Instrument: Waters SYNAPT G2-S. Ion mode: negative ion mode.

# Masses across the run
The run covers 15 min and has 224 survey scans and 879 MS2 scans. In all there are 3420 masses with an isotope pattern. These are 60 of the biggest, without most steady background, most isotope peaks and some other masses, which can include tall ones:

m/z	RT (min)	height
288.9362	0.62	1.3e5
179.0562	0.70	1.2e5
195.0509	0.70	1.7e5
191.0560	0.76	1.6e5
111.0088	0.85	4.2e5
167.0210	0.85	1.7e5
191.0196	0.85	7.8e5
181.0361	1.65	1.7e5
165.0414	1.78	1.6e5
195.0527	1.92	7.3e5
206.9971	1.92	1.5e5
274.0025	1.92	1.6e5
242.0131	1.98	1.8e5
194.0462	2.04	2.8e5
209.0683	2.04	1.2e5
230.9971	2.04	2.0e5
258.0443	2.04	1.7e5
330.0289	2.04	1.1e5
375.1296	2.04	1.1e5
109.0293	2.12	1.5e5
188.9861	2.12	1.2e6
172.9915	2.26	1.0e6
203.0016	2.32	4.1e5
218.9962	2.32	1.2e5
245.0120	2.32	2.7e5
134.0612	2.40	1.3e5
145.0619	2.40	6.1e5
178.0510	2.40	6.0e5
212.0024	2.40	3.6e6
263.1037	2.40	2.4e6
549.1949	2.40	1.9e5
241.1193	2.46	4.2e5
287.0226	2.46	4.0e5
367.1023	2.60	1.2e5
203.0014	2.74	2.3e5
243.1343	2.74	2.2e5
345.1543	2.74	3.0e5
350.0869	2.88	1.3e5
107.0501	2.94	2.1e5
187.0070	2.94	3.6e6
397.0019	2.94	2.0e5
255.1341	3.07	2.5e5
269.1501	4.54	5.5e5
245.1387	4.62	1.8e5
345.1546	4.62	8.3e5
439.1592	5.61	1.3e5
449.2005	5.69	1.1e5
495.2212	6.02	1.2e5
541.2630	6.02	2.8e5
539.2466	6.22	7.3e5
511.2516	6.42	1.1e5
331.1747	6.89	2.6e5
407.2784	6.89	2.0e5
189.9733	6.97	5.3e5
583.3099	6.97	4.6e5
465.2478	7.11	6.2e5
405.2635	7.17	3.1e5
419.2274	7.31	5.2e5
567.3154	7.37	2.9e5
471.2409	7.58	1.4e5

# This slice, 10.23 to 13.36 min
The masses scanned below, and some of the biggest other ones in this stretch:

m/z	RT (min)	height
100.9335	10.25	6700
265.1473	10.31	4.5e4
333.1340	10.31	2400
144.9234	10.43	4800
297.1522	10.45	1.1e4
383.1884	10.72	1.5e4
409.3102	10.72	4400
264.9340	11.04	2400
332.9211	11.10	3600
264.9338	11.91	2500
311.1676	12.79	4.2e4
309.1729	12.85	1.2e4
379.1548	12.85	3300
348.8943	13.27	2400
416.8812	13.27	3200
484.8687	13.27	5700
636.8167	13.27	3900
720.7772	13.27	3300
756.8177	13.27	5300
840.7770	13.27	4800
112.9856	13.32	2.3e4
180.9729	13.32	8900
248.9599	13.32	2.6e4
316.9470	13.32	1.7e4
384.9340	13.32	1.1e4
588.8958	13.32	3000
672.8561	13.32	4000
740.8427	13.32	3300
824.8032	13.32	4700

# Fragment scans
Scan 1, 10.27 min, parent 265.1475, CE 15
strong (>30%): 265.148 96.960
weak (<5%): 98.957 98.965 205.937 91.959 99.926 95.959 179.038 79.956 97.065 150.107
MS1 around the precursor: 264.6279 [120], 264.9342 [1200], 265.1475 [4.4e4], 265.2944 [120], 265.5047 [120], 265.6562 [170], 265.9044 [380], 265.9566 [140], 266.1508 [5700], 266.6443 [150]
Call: Ion C12H25O4S-, likely [M-H]- of C12H26O4S; structure open. Class: Organic sulfuric acids and derivatives.
Candidates for C12H26O4S [M-H]-, with the chance of each: Dodecyl sulfate, CCCCCCCCCCCCOS(=O)(=O)O, p=14%; 2-butyloctyl hydrogen sulfate, CCCCCCC(CCCC)COS(=O)(=O)O, p=8%; 10-methylundecyl hydrogen sulfate, CC(C)CCCCCCCCCOS(=O)(=O)O, p=7%; not listed, p=71%
Fragment ions: 265.148: C12H25O4S- (precursor); 179.038: C6H11O4S- loss of C6H14; 97.065: C6H9O-; 96.960: HO4S-

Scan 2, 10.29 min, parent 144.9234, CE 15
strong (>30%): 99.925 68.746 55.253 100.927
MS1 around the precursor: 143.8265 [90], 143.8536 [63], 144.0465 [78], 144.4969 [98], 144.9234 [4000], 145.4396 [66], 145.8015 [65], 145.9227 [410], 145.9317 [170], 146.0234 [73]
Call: Likely metal adduct ion. This scan alone may not settle the call.

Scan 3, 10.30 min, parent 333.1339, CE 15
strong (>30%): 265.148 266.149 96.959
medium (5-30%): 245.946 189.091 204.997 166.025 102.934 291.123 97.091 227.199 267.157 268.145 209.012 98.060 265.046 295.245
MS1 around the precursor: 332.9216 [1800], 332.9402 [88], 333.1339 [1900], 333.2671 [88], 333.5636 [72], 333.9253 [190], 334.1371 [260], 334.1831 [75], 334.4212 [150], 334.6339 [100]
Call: Appears at about the same time as scan 1, and together they fit one molecule, C12H26O4S, as [M-H]- there and [M-H+HCOONa]- here. That would make the ion C13H26NaO6S-.
Fragment ions: 291.123: C11H24NaO5S- loss of C2H2O; 267.157: C13H24NaO4- loss of H2O2S; 265.148: C12H25O4S- loss of CHNaO2; 96.959: HO4S-

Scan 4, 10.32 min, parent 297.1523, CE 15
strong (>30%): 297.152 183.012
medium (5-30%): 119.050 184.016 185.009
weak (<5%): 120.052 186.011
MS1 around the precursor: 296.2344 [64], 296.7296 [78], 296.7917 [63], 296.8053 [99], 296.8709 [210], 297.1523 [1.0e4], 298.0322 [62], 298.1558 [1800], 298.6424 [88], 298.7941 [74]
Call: Ion C16H25O3S-, likely [M-H]- of C16H26O3S; structure open. This scan alone may not settle the call.
Fragment ions: 297.152: C16H25O3S- (precursor); 183.012: C8H7O3S-; 119.050: C8H7O-

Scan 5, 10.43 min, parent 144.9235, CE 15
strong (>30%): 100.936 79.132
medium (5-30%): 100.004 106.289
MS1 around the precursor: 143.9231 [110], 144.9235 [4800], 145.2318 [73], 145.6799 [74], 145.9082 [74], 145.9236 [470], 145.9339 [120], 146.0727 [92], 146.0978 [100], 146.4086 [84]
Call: Likely inorganic or metal-containing ion. This scan alone may not settle the call.

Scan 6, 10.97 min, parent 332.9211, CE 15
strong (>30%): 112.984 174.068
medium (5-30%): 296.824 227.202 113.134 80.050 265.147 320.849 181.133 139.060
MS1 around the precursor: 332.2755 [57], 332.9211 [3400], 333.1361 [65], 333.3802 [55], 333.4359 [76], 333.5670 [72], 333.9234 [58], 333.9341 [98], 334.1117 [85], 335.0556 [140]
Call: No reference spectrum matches. No confident formula.

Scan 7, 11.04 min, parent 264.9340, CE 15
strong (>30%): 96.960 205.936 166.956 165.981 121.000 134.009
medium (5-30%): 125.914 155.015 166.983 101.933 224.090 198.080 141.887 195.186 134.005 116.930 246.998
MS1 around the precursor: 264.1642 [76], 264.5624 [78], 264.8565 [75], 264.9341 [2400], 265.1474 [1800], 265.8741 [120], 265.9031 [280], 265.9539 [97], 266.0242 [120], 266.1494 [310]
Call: Likely inorganic or metal-containing ion. This scan alone may not settle the call. The spectrum may be mixed.

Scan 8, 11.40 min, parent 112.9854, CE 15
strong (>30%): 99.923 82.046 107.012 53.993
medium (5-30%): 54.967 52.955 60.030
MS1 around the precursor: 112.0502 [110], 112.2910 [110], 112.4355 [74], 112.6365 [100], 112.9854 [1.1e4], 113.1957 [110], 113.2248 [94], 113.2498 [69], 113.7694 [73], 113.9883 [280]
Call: Best ion formula, uncertain: C2F3O2-. Much of the strong signal is not assigned to this ion.

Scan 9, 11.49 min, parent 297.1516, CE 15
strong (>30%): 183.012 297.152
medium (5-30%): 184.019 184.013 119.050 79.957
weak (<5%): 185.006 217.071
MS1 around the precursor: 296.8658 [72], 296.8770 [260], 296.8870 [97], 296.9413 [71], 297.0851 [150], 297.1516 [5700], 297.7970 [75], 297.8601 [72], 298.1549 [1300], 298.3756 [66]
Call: Ion C16H25O3S-, likely [M-H]- of C16H26O3S; structure open. Class: Benzene and substituted derivatives.
Candidates for C16H26O3S [M-H]-, with the chance of each: 4-decan-5-ylbenzenesulfonic acid, CCCCCC(CCCC)c1ccc(S(=O)(=O)O)cc1, p=13%; 4-decan-3-ylbenzenesulfonic acid, CCCCCCCC(CC)c1ccc(S(=O)(=O)O)cc1, p=4%; C10-LAS, CCCCCCC(CCC)c1ccc(S(=O)(=O)O)cc1, p=4%; not listed, p=79%
Fragment ions: 297.152: C16H25O3S- (precursor); 217.071: C13H13OS-; 183.012: C8H7O3S-; 119.050: C8H7O-

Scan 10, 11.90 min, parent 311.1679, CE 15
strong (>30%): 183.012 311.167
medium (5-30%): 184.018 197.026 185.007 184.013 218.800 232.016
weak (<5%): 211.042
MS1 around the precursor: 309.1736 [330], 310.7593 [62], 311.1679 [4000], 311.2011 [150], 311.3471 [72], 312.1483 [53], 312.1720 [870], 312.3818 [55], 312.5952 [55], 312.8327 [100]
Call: Ion C17H27O3S-, likely [M-H]- of C17H28O3S; structure open. Class: Benzene and substituted derivatives. This scan alone may not settle the call.
Candidates for C17H28O3S [M-H]-, with the chance of each: 4-undecylbenzenesulfonic acid, CCCCCCCCCCCc1ccc(S(=O)(=O)O)cc1, p=35%; 4-undecan-3-ylbenzenesulfonic acid, CCCCCCCCC(CC)c1ccc(S(=O)(=O)O)cc1, p=5%; C11-LAS, CCCCCCC(CCCC)c1ccc(S(=O)(=O)O)cc1, p=3%; not listed, p=57%
Fragment ions: 311.167: C17H27O3S- (precursor); 211.042: C10H11O3S-; 183.012: C8H7O3S-

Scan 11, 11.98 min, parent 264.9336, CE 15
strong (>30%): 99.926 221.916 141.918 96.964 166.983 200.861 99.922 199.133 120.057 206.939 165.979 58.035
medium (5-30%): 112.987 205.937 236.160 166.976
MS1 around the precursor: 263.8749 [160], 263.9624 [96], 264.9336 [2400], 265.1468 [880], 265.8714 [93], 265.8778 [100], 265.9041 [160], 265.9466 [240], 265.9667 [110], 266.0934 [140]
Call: Likely inorganic or metal-containing ion. This scan alone may not settle the call.

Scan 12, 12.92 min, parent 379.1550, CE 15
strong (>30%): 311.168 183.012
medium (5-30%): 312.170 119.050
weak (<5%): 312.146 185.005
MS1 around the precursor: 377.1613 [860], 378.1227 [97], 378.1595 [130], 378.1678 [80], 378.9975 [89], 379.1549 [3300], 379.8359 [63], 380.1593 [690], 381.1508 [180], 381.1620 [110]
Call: This mass peaks at the same time as that of scan 10, and together they fit one molecule, C17H28O3S, as [M-H]- there and [M-H+HCOONa]- here. The ion is then C18H28NaO5S-.
Fragment ions: 183.012: C8H7O3S-; 119.050: C8H7O-

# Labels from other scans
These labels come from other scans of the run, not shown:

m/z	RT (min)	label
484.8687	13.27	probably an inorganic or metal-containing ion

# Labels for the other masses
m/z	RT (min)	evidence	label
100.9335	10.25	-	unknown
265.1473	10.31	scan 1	probably C12H26O4S [M-H]-
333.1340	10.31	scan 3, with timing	probably [M-H+HCOONa]- of the molecule that gives 265.1473 (C12H26O4S)
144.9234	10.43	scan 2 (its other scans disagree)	probably a metal adduct ion
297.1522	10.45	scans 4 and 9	probably C16H26O3S [M-H]-
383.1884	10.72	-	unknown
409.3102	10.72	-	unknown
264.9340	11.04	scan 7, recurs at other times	probably an inorganic or metal-containing ion (perhaps background, or a peak's tail)
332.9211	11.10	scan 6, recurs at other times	unknown (perhaps background, or a peak's tail)
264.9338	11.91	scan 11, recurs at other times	probably an inorganic or metal-containing ion (perhaps background, or a peak's tail)
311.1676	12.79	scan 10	probably C17H28O3S [M-H]-
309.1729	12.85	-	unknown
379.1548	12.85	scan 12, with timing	probably [M-H+HCOONa]- of the molecule that gives 311.1676 (C17H28O3S)
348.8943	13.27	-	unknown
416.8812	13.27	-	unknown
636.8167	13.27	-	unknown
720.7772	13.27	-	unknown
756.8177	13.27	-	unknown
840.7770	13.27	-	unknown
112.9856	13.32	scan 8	tentatively C2F3O2- (the spectrum may be mixed)
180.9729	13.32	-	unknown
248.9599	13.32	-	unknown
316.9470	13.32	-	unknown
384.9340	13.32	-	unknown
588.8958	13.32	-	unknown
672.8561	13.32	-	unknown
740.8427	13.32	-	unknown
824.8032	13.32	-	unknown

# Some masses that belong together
- At 10.31 min, 2 masses probably come from one molecule, C12H26O4S: 265.1473 [M-H]- and 333.1340 [M-H+HCOONa]-.
- At 12.79 min, 2 masses probably come from one molecule, C17H28O3S: 311.1676 [M-H]- and 379.1548 [M-H+HCOONa]-.